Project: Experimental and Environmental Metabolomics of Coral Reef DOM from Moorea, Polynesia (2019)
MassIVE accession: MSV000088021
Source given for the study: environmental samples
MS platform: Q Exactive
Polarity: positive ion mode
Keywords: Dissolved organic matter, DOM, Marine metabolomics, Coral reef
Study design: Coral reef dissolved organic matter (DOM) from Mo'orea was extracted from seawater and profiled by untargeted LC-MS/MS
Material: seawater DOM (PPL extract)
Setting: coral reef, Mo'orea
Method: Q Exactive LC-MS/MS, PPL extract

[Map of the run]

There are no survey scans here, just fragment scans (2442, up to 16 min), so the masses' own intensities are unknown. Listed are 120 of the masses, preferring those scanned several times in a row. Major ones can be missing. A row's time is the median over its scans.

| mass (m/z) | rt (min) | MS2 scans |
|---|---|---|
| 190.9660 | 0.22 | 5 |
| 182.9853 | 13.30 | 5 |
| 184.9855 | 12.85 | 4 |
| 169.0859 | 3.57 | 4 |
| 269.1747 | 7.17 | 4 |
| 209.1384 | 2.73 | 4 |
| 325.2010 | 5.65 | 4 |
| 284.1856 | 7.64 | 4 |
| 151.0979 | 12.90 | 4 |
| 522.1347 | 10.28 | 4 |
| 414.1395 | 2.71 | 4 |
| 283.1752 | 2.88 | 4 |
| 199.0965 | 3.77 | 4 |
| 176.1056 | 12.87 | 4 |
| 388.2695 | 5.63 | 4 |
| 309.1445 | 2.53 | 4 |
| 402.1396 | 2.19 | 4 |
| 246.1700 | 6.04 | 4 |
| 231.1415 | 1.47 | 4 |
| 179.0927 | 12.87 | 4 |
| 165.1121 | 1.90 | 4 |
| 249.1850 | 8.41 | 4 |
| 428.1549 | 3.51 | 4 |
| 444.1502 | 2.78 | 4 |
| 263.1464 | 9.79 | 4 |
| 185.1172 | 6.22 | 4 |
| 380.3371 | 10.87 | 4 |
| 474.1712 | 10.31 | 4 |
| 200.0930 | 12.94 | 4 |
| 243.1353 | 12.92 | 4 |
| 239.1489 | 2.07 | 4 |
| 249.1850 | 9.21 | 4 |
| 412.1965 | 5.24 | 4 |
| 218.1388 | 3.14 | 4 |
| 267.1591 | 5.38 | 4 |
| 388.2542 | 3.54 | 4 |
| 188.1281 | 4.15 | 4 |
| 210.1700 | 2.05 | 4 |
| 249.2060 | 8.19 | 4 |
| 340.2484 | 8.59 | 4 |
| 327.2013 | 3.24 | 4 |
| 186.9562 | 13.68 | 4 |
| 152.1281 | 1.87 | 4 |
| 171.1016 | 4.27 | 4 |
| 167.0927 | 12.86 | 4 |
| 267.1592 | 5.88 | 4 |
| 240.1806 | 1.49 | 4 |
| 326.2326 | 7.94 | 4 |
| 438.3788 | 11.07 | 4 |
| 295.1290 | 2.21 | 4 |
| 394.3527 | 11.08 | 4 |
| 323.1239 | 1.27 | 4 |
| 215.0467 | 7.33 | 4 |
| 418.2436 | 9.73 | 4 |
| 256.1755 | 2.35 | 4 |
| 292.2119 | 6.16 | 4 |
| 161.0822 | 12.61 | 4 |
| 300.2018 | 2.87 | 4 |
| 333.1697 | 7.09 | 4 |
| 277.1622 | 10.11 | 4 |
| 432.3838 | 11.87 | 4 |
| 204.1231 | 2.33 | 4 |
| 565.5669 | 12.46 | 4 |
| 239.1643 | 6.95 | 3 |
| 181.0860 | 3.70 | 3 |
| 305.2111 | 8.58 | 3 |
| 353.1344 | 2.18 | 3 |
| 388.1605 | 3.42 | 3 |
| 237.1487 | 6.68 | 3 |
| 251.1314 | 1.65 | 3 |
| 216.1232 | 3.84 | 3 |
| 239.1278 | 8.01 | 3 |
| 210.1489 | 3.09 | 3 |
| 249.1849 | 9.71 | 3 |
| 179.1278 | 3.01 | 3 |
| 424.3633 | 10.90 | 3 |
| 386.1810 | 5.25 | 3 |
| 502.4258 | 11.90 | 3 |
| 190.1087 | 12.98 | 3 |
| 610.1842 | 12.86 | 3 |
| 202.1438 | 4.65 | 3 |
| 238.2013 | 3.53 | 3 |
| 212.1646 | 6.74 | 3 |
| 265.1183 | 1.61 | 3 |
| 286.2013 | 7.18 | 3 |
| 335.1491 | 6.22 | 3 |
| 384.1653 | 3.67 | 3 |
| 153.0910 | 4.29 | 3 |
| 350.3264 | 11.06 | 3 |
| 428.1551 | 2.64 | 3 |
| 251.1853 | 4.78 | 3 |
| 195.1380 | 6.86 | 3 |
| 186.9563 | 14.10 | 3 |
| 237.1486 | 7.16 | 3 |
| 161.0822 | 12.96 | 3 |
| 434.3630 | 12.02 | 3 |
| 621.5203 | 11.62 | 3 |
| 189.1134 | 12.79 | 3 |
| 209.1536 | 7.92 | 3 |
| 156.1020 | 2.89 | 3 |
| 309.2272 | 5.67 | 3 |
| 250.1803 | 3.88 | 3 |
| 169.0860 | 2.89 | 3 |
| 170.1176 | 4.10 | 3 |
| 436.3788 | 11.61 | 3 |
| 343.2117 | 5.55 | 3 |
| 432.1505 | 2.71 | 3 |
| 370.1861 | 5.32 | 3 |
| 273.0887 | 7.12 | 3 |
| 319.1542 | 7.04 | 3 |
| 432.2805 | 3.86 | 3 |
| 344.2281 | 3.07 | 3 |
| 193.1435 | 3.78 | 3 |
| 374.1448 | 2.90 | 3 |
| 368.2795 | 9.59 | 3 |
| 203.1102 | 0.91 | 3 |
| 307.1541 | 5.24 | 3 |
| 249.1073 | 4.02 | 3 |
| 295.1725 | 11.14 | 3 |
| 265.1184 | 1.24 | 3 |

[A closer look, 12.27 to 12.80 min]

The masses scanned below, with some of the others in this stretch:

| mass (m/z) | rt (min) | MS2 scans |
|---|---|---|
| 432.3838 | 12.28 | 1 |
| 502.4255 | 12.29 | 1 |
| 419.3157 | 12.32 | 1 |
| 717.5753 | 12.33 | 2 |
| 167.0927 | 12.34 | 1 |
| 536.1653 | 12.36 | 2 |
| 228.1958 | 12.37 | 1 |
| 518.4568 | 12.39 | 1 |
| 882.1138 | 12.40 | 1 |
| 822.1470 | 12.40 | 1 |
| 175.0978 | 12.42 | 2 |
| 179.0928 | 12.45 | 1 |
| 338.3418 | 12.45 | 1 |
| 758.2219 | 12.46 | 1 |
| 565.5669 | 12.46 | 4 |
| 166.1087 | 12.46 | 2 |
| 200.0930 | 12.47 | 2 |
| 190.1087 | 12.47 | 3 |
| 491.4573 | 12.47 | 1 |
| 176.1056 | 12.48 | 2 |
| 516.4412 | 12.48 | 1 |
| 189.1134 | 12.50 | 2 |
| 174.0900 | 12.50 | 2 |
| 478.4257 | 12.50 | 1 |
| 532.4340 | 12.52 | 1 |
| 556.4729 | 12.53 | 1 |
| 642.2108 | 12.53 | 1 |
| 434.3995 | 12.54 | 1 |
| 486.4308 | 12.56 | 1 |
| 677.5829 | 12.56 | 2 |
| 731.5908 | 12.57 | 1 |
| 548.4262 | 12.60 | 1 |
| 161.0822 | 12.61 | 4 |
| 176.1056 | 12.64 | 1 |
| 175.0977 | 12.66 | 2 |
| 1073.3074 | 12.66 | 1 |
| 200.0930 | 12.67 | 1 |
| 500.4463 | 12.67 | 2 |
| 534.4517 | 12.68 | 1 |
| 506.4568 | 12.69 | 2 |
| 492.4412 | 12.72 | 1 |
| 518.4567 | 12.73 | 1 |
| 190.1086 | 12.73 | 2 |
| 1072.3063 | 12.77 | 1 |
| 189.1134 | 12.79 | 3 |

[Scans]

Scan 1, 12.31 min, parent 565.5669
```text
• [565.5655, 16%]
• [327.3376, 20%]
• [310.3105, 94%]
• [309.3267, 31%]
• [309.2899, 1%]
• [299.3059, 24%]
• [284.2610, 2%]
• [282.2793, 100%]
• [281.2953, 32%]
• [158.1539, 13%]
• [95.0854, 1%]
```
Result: Likely N-[2-(hexadecanoylamino)ethyl]octadecanamide, CCCCCCCCCCCCCCCCCC(=O)NCCNC(=O)CCCCCCCCCCCCCCC or a close isomer (C36H72N2O2, [M+H]+). Estimated probability 0.73. Class: Fatty Acyls.
Peak assignments: 158.1539 = C9H20NO+; 281.2953 = C18H37N2+; 282.2793 = C18H36NO+; 299.3059 = C18H39N2O+; 309.3267 = C20H41N2+; 310.3105 = C20H40NO+; 327.3376 = C20H43N2O+; 565.5655 = precursor

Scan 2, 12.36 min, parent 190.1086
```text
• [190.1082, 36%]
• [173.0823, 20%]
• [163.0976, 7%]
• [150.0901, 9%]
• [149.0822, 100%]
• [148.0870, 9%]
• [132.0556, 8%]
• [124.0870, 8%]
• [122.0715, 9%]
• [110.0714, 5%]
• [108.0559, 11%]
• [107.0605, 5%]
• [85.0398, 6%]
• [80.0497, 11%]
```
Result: Ion formula C9H12N5+; adduct and structure open. Estimated probability 0.99.
Peak assignments: 80.0497 = C5H6N+ (loss of C4H6N4); 107.0605 = C6H7N2+ (loss of C3H5N3); 108.0559 = C5H6N3+ (loss of C4H6N2); 110.0714 = C5H8N3+ (loss of C4H4N2); 122.0715 = C6H8N3+ (loss of C3H4N2); 124.0870 = C6H10N3+ (loss of C3H2N2); 132.0556 = C7H6N3+ (loss of C2H6N2); 148.0870 = C8H10N3+ (loss of CH2N2); 149.0822 = C7H9N4+ (loss of C2H3N); 163.0976 = C8H11N4+ (loss of HCN); 173.0823 = C9H9N4+ (loss of NH3); 190.1082 = precursor

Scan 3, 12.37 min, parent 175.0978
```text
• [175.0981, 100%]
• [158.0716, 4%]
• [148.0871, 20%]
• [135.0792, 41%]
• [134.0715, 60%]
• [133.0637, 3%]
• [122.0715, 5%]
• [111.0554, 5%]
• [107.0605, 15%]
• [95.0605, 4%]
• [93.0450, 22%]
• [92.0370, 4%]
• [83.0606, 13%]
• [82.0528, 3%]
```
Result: Ion formula C9H11N4+; adduct and structure open. Estimated probability 0.97.
Peak assignments: 83.0606 = C4H7N2+ (loss of C5H4N2); 93.0450 = C5H5N2+ (loss of C4H6N2); 95.0605 = C5H7N2+ (loss of C4H4N2); 107.0605 = C6H7N2+ (loss of C3H4N2); 122.0715 = C6H8N3+ (loss of C3H3N); 134.0715 = C7H8N3+ (loss of C2H3N); 135.0792 = C7H9N3+•; 148.0871 = C8H10N3+ (loss of HCN); 158.0716 = C9H8N3+ (loss of NH3); 175.0981 = precursor

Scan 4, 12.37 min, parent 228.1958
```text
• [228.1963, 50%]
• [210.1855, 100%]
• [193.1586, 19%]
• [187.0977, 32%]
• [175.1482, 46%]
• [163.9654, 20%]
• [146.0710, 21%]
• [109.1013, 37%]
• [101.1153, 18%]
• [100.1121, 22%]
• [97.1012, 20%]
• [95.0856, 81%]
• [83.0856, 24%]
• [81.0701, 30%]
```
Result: Ion C13H26NO2+, likely [M+H]+ of C13H25NO2; structure open. Estimated probability 0.88.
Chance of each structure for C13H25NO2 [M+H]+: 13-aminotridec-8-enoic acid, NCCCCC=CCCCCCCC(=O)O 0.41; something else 0.59
Peak assignments: 81.0701 = C6H9+ (loss of C7H17NO2); 83.0856 = C6H11+ (loss of C7H15NO2); 95.0856 = C7H11+ (loss of C6H15NO2); 97.1012 = C7H13+ (loss of C6H13NO2); 100.1121 = C6H14N+ (loss of C7H12O2); 109.1013 = C8H13+ (loss of C5H13NO2); 175.1482 = C13H19+ (loss of 2 H2O + NH3); 193.1586 = C13H21O+ (loss of H2O + NH3); 210.1855 = C13H24NO+ (loss of H2O); 228.1963 = precursor

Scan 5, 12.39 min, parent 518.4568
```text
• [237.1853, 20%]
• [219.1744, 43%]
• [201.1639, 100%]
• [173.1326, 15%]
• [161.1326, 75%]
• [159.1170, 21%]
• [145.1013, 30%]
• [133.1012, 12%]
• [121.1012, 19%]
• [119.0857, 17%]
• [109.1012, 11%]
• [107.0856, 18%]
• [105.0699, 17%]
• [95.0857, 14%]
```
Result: Tentative composition C33H60NO3+. Estimated probability 0.79.
Peak assignments: 95.0857 = C7H11+; 105.0699 = C8H9+; 107.0856 = C8H11+; 109.1012 = C8H13+; 119.0857 = C9H11+; 121.1012 = C9H13+; 133.1012 = C10H13+; 145.1013 = C11H13+; 159.1170 = C12H15+; 161.1326 = C12H17+; 173.1326 = C13H17+; 201.1639 = C15H21+; 219.1744 = C15H23O+; 237.1853 = C15H25O2+

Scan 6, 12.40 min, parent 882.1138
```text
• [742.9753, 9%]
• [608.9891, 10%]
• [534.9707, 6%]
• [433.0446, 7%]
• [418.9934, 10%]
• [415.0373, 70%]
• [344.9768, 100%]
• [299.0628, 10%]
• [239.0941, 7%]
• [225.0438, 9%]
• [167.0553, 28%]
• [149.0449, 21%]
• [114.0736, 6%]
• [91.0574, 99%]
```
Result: Reads as siloxane background ion. A better scan would help confirm this. Estimated probability 0.93.

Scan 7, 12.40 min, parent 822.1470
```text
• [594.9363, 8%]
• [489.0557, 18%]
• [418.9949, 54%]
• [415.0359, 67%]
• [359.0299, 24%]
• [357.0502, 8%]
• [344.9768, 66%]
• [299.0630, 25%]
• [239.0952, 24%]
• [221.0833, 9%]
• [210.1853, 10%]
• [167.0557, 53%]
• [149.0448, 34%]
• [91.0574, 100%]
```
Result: Reads as siloxane background ion. A better scan would help confirm this. Estimated probability 0.93.

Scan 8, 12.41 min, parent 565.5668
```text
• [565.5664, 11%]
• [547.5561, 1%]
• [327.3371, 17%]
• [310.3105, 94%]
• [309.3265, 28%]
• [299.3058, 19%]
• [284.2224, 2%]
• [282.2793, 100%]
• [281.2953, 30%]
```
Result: Likely N-[2-(hexadecanoylamino)ethyl]octadecanamide, CCCCCCCCCCCCCCCCCC(=O)NCCNC(=O)CCCCCCCCCCCCCCC or a close isomer (C36H72N2O2, [M+H]+). Estimated probability 0.73. Class: Fatty Acyls.
Peak assignments: 281.2953 = C18H37N2+; 282.2793 = C18H36NO+; 299.3058 = C18H39N2O+; 309.3265 = C20H41N2+; 310.3105 = C20H40NO+; 327.3371 = C20H43N2O+; 565.5664 = precursor

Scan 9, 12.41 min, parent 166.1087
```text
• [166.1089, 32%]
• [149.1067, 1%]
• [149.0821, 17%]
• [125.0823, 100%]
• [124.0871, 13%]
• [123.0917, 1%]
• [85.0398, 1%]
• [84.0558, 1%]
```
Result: Ion formula C7H12N5+; adduct and structure open. Estimated probability 1.00.
Peak assignments: 124.0871 = C6H10N3+ (loss of CH2N2); 125.0823 = C5H9N4+ (loss of C2H3N); 149.0821 = C7H9N4+ (loss of NH3); 166.1089 = precursor

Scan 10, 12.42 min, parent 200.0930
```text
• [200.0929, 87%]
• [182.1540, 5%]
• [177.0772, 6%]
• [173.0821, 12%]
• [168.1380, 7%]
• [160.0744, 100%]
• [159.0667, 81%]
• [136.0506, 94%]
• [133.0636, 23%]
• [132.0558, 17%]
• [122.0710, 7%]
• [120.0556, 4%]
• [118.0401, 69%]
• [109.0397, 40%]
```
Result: Ion formula C10H10N5+; adduct and structure open. Estimated probability 0.93.
Peak assignments: 118.0401 = C6H4N3+ (loss of C4H6N2); 120.0556 = C6H6N3+ (loss of C4H4N2); 122.0710 = C6H8N3+ (loss of C4H2N2); 132.0558 = C7H6N3+ (loss of C3H4N2); 133.0636 = C7H7N3+•; 159.0667 = C8H7N4+ (loss of C2H3N); 160.0744 = C8H8N4+•; 173.0821 = C9H9N4+ (loss of HCN); 200.0929 = precursor

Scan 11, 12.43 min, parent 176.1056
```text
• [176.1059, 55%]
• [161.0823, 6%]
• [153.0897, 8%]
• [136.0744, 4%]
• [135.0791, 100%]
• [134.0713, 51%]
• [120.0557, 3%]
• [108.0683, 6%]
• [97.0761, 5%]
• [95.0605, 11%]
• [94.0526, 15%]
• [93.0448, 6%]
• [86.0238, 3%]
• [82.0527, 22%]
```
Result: Fragments with one fitting formula: 161.0823 C8H9N4+, 134.0713 C7H8N3+.

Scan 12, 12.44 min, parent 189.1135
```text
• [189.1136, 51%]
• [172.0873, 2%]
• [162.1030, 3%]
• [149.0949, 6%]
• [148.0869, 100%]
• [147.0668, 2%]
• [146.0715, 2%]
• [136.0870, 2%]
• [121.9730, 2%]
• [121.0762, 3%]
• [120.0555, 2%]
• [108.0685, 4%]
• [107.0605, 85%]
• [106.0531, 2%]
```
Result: Ion formula C10H13N4+; adduct and structure open. Estimated probability 0.99.
Peak assignments: 107.0605 = C6H7N2+ (loss of C4H6N2); 148.0869 = C8H10N3+ (loss of C2H3N); 189.1136 = precursor

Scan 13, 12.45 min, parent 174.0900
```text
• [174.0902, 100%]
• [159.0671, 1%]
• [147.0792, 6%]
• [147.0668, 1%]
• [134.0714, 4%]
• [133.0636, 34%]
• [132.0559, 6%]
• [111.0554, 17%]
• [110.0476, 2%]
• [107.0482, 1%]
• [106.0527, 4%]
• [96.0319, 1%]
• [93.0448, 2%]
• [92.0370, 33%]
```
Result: Precursor loses HCN to 147.0792. Fragments with one fitting formula: 134.0714 C7H8N3+, 132.0559 C7H6N3+.

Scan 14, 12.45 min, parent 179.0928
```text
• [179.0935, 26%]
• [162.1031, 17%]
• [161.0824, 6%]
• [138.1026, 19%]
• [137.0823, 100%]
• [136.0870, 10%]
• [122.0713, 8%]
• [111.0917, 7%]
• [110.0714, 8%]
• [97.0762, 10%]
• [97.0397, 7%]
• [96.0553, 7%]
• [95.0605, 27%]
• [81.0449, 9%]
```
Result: Ion C8H11N4O+, likely [M+H]+ of C8H10N4O; structure open. Estimated probability 0.81.
Peak assignments: 81.0449 = C4H5N2+ (loss of C4H6N2O); 95.0605 = C5H7N2+ (loss of C3H4N2O); 96.0553 = C4H6N3+ (loss of C4H5NO); 97.0397 = C4H5N2O+ (loss of C4H6N2); 97.0762 = C5H9N2+ (loss of C3H2N2O); 110.0714 = C5H8N3+ (loss of C3H3NO); 111.0917 = C6H11N2+ (loss of C2N2O); 122.0713 = C6H8N3+ (loss of C2H3NO); 136.0870 = C7H10N3+ (loss of HNCO); 137.0823 = C6H9N4+ (loss of C2H2O); 161.0824 = C8H9N4+ (loss of H2O); 179.0935 = precursor

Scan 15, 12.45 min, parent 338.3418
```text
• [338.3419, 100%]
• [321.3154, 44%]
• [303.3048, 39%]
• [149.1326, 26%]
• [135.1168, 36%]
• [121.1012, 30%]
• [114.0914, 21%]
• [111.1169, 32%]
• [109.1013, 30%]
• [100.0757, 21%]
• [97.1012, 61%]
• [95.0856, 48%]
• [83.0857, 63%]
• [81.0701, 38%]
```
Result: Ion C22H44NO+, likely [M+H]+ of C22H43NO; structure open. Estimated probability 0.98. Class: Fatty Acyls.
Peak assignments: 81.0701 = C6H9+; 83.0857 = C6H11+; 95.0856 = C7H11+; 97.1012 = C7H13+; 100.0757 = C5H10NO+; 109.1013 = C8H13+; 111.1169 = C8H15+; 114.0914 = C6H12NO+; 121.1012 = C9H13+; 135.1168 = C10H15+; 149.1326 = C11H17+; 303.3048 = C22H39+ (loss of H2O + NH3); 321.3154 = C22H41O+ (loss of NH3); 338.3419 = precursor

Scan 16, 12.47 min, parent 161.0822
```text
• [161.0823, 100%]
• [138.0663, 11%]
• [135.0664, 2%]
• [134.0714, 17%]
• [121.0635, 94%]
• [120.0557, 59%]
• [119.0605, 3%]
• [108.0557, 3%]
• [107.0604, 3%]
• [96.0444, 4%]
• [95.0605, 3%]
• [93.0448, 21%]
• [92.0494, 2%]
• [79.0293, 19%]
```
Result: Ion formula C8H9N4+; adduct and structure open. Estimated probability 1.00.
Peak assignments: 79.0293 = C4H3N2+ (loss of C4H6N2); 93.0448 = C5H5N2+ (loss of C3H4N2); 120.0557 = C6H6N3+ (loss of C2H3N); 121.0635 = C6H7N3+•; 134.0714 = C7H8N3+ (loss of HCN); 161.0823 = precursor

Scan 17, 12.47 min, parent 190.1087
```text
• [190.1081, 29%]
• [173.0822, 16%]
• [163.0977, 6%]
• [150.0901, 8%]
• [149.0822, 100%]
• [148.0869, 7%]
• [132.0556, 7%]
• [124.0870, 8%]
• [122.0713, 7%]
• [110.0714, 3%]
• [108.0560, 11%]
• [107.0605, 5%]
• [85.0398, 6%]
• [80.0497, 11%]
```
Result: Ion formula C9H12N5+; adduct and structure open. Estimated probability 0.99.
Peak assignments: 80.0497 = C5H6N+ (loss of C4H6N4); 107.0605 = C6H7N2+ (loss of C3H5N3); 108.0560 = C5H6N3+ (loss of C4H6N2); 122.0713 = C6H8N3+ (loss of C3H4N2); 124.0870 = C6H10N3+ (loss of C3H2N2); 132.0556 = C7H6N3+ (loss of C2H6N2); 148.0869 = C8H10N3+ (loss of CH2N2); 149.0822 = C7H9N4+ (loss of C2H3N); 163.0977 = C8H11N4+ (loss of HCN); 173.0822 = C9H9N4+ (loss of NH3); 190.1081 = precursor

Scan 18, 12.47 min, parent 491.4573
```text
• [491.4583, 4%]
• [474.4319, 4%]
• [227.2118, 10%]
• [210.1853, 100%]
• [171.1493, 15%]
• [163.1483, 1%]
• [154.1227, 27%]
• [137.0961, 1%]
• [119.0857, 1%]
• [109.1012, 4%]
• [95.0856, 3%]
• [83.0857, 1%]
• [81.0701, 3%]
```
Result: Ion formula C31H59N2O2+; adduct and structure open. Estimated probability 0.94.
Peak assignments: 154.1227 = C9H16NO+; 171.1493 = C9H19N2O+; 210.1853 = C13H24NO+; 227.2118 = C13H27N2O+; 491.4583 = precursor

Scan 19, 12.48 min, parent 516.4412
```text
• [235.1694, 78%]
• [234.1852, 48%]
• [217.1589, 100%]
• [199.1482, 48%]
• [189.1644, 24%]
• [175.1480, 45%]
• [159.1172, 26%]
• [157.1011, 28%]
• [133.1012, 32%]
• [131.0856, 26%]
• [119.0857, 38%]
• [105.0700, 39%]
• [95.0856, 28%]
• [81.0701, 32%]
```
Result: Ion formula C33H58NO3+; adduct and structure open. A better scan would help confirm this. Estimated probability 0.96.
Peak assignments: 81.0701 = C6H9+; 95.0856 = C7H11+; 105.0700 = C8H9+; 119.0857 = C9H11+; 131.0856 = C10H11+; 133.1012 = C10H13+; 157.1011 = C12H13+; 159.1172 = C12H15+; 175.1480 = C13H19+; 189.1644 = C14H21+; 199.1482 = C15H19+; 217.1589 = C15H21O+; 234.1852 = C15H24NO+; 235.1694 = C15H23O2+

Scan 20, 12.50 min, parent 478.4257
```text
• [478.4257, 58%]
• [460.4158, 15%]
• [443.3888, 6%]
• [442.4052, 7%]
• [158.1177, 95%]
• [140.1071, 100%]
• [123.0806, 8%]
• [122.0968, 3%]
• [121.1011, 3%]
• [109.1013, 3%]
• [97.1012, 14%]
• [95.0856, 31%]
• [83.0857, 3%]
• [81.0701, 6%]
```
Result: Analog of FA 22:1 amide of gamma-aminobutyric acid; mass difference +54.0470, +C4H6. (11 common, 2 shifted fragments) So [M+H]+ of C30H55NO3. Treat the relationship as a lead only.
Peak assignments: 81.0701 = C6H9+; 83.0857 = C6H11+; 95.0856 = C7H11+; 97.1012 = C7H13+; 109.1013 = C8H13+; 121.1011 = C9H13+; 140.1071 = C8H14NO+; 158.1177 = C8H16NO2+; 478.4257 = precursor

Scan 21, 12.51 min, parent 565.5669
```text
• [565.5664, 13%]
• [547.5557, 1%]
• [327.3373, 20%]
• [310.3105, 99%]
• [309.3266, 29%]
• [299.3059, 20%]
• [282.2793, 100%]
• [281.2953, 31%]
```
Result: Likely N-[2-(hexadecanoylamino)ethyl]octadecanamide, CCCCCCCCCCCCCCCCCC(=O)NCCNC(=O)CCCCCCCCCCCCCCC or a close isomer (C36H72N2O2, [M+H]+). Estimated probability 0.73. Class: Fatty Acyls.
Peak assignments: 281.2953 = C18H37N2+; 282.2793 = C18H36NO+; 299.3059 = C18H39N2O+; 309.3266 = C20H41N2+; 310.3105 = C20H40NO+; 327.3373 = C20H43N2O+; 565.5664 = precursor

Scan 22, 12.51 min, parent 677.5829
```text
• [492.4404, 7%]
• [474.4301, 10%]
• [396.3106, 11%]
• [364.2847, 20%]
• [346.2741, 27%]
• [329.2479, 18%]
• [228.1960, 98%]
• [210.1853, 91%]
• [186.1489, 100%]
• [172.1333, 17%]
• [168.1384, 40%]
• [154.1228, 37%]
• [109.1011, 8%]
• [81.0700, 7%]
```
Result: Tentative composition C41H77N2O5+. Estimated probability 0.57.
Peak assignments: 81.0700 = C6H9+; 109.1011 = C8H13+; 154.1228 = C9H16NO+; 168.1384 = C10H18NO+; 172.1333 = C9H18NO2+; 186.1489 = C10H20NO2+; 210.1853 = C13H24NO+; 228.1960 = C13H26NO2+; 329.2479 = C22H33O2+; 346.2741 = C22H36NO2+; 364.2847 = C22H38NO3+; 396.3106 = C23H42NO4+; 474.4301 = C31H56NO2+; 492.4404 = C31H58NO3+ (loss of C10H19NO2)

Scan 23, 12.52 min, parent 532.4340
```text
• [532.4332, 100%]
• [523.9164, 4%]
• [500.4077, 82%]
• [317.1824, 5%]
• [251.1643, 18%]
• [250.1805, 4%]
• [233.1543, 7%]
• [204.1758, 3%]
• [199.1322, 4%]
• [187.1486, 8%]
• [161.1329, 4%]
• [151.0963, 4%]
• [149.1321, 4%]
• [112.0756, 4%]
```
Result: Tentative composition C31H59NNaO4+. Another ion of the same compound would help confirm this. Estimated probability 0.73.
Peak assignments: 112.0756 = C6H10NO+; 149.1321 = C11H17+; 151.0963 = C6H15O4+; 161.1329 = C12H17+; 187.1486 = C14H19+; 199.1322 = C11H19O3+; 233.1543 = C15H21O2+; 250.1805 = C15H24NO2+; 251.1643 = C15H23O3+; 500.4077 = C30H55NNaO3+ (loss of CH4O); 532.4332 = precursor

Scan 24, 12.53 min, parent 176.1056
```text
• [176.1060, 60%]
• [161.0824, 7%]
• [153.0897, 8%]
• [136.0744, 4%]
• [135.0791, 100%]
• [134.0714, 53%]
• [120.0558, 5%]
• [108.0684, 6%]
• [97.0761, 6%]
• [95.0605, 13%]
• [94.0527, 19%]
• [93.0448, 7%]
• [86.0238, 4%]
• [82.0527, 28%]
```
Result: Fragments with one fitting formula: 161.0824 C8H9N4+, 134.0714 C7H8N3+.

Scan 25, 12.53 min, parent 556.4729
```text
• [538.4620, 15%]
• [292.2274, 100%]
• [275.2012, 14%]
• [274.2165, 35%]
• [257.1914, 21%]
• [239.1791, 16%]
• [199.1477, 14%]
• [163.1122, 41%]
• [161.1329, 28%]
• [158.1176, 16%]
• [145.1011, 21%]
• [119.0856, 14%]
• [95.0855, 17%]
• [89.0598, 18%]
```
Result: Tentative composition C36H62NO3+. Estimated probability 0.59.
Peak assignments: 95.0855 = C7H11+; 119.0856 = C9H11+; 145.1011 = C11H13+; 158.1176 = C8H16NO2+; 161.1329 = C12H17+; 163.1122 = C11H15O+; 199.1477 = C15H19+; 239.1791 = C18H23+; 274.2165 = C18H28NO+; 275.2012 = C18H27O2+; 292.2274 = C18H30NO2+; 538.4620 = C36H60NO2+ (loss of H2O)

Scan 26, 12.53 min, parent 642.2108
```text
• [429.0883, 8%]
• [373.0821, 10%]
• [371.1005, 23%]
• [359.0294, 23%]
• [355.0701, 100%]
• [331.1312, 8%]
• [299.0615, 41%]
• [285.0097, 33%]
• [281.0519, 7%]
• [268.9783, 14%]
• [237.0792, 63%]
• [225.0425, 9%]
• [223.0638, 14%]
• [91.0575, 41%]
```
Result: Reads as siloxane background ion. Estimated probability 0.95.

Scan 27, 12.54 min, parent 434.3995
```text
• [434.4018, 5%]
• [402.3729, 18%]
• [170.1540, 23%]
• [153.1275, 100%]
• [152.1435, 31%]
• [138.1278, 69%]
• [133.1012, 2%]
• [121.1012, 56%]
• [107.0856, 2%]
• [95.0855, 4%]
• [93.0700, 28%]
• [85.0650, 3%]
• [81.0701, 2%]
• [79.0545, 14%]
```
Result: Ion formula C28H52NO2+; adduct and structure open. Estimated probability 0.99.
Peak assignments: 79.0545 = C6H7+; 93.0700 = C7H9+; 121.1012 = C9H13+; 138.1278 = C9H16N+; 152.1435 = C10H18N+; 153.1275 = C10H17O+; 170.1540 = C10H20NO+; 402.3729 = C27H48NO+ (loss of CH4O); 434.4018 = precursor

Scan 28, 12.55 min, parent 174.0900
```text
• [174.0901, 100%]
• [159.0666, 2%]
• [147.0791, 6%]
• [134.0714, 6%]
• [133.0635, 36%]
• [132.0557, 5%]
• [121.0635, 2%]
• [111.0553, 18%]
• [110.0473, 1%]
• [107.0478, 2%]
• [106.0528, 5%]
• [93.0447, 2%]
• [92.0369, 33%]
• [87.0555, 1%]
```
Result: Precursor loses HCN to 147.0791. Fragments with one fitting formula: 134.0714 C7H8N3+, 132.0557 C7H6N3+.

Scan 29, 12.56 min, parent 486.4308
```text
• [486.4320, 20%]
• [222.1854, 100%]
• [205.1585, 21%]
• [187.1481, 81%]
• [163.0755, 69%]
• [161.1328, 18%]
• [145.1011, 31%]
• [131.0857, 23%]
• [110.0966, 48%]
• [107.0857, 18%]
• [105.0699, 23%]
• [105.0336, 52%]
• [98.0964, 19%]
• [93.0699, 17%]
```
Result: Ion formula C32H56NO2+; adduct and structure open. Estimated probability 0.98.
Peak assignments: 93.0699 = C7H9+; 98.0964 = C6H12N+; 105.0336 = C7H5O+; 105.0699 = C8H9+; 107.0857 = C8H11+; 110.0966 = C7H12N+; 131.0857 = C10H11+; 145.1011 = C11H13+; 161.1328 = C12H17+; 163.0755 = C10H11O2+; 187.1481 = C14H19+; 205.1585 = C14H21O+; 222.1854 = C14H24NO+; 486.4320 = precursor

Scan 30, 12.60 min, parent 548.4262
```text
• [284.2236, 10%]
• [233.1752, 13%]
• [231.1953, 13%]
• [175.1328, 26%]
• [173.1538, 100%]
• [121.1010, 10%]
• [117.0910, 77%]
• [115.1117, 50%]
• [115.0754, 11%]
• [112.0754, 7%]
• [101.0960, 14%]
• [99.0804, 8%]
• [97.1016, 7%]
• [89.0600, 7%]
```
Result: Candidate ion formulas, none certain: C30H63NO3PS+ 0.60. If right, neutral C30H62NO3PS, [M+H]+. Assuming C30H63NO3PS+: assigned ions: 121.1010 C9H13+, 97.1016 C7H13+.

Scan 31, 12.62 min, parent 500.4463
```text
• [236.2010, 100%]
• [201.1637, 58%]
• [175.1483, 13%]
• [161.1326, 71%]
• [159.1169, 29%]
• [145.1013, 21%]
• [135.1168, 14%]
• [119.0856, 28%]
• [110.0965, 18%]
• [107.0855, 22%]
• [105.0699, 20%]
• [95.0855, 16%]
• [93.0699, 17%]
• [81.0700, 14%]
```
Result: Ion formula C33H58NO2+; adduct and structure open. Estimated probability 0.91.
Peak assignments: 81.0700 = C6H9+; 93.0699 = C7H9+; 95.0855 = C7H11+; 105.0699 = C8H9+; 107.0855 = C8H11+; 110.0965 = C7H12N+; 119.0856 = C9H11+; 135.1168 = C10H15+; 145.1013 = C11H13+; 159.1169 = C12H15+; 161.1326 = C12H17+; 175.1483 = C13H19+; 201.1637 = C15H21+; 236.2010 = C15H26NO+

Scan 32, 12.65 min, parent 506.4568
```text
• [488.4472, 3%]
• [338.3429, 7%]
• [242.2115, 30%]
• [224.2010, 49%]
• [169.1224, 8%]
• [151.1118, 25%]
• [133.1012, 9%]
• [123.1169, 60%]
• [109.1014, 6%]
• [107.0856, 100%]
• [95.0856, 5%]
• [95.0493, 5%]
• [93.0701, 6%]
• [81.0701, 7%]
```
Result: Ion formula C32H60NO3+; adduct and structure open. Estimated probability 0.96.
Peak assignments: 81.0701 = C6H9+; 93.0701 = C7H9+; 95.0493 = C6H7O+; 95.0856 = C7H11+; 107.0856 = C8H11+; 109.1014 = C8H13+; 123.1169 = C9H15+; 133.1012 = C10H13+; 151.1118 = C10H15O+; 169.1224 = C10H17O2+; 224.2010 = C14H26NO+; 242.2115 = C14H28NO2+; 338.3429 = C22H44NO+ (loss of C10H16O2)

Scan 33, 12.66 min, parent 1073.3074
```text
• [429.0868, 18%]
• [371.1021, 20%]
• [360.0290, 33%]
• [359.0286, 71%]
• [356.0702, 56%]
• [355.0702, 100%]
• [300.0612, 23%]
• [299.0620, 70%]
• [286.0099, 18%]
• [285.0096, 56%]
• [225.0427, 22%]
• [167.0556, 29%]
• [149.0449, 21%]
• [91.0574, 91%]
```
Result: Reads as siloxane background ion. Estimated probability 0.95.

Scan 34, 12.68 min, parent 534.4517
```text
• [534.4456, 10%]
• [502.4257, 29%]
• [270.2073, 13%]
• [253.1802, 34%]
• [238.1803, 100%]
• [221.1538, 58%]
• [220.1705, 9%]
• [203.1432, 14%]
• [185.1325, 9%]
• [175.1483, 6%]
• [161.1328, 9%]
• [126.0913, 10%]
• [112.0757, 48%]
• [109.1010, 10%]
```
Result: Ion formula C33H60NO4+; adduct and structure open. Estimated probability 0.98.
Peak assignments: 109.1010 = C8H13+; 112.0757 = C6H10NO+; 126.0913 = C7H12NO+; 161.1328 = C12H17+; 175.1483 = C13H19+; 185.1325 = C14H17+; 203.1432 = C14H19O+; 220.1705 = C14H22NO+; 221.1538 = C14H21O2+; 238.1803 = C14H24NO2+; 253.1802 = C15H25O3+; 270.2073 = C15H28NO3+; 502.4257 = C32H56NO3+ (loss of CH4O); 534.4456 = precursor

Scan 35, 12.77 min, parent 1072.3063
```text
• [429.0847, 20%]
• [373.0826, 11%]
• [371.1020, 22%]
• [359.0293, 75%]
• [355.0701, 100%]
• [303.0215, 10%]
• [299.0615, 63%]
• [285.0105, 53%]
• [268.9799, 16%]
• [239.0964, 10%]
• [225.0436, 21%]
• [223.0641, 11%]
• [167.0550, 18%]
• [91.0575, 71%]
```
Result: Reads as siloxane background ion. Estimated probability 0.95.

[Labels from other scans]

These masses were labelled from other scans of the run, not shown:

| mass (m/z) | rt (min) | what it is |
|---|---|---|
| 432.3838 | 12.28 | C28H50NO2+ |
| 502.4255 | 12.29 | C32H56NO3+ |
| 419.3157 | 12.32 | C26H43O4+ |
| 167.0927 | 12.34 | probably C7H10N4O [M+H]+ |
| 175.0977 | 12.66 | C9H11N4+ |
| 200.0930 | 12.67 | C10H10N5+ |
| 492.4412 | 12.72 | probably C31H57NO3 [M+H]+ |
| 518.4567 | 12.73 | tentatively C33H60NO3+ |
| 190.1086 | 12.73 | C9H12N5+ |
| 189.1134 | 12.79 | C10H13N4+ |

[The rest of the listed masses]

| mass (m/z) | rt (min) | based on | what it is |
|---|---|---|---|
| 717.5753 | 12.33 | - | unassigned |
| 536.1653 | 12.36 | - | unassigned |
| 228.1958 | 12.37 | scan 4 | probably C13H25NO2 [M+H]+ |
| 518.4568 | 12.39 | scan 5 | tentatively C33H60NO3+ |
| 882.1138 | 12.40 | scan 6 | probably a siloxane background ion |
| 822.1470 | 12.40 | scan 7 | probably a siloxane background ion |
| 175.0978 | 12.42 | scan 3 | C9H11N4+ |
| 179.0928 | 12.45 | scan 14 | probably C8H10N4O [M+H]+ |
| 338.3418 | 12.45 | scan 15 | probably C22H43NO [M+H]+ |
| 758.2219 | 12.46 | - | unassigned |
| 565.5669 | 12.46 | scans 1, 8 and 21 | likely N-[2-(hexadecanoylamino)ethyl]octadecanamide or an isomer, C36H72N2O2 [M+H]+, usually a lab contaminant |
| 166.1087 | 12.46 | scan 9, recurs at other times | C7H12N5+ (perhaps background, or a peak's tail) |
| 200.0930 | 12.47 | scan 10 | C10H10N5+ |
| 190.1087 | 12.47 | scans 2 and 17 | C9H12N5+ |
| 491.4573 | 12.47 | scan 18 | C31H59N2O2+ |
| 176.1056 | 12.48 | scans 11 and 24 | unassigned |
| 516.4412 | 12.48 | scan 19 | probably C33H58NO3+ |
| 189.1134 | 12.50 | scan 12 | C10H13N4+ |
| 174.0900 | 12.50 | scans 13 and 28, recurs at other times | unassigned (perhaps background, or a peak's tail) |
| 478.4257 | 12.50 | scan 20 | probably C30H55NO3 [M+H]+ |
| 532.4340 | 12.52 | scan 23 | tentatively C31H59NNaO4+ |
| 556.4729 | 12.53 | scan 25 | tentatively C36H62NO3+ |
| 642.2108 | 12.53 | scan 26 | probably a siloxane background ion |
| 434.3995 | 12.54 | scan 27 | C28H52NO2+ |
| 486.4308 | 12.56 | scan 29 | C32H56NO2+ |
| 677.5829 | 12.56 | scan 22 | tentatively C41H77N2O5+ |
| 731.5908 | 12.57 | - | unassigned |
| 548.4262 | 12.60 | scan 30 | unassigned |
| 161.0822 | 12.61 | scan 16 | C8H9N4+ |
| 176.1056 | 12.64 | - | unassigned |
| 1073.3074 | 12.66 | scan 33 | probably a siloxane background ion |
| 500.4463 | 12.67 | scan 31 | C33H58NO2+ |
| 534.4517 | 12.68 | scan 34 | C33H60NO4+ |
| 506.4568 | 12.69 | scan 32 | C32H60NO3+ |
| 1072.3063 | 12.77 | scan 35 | probably a siloxane background ion |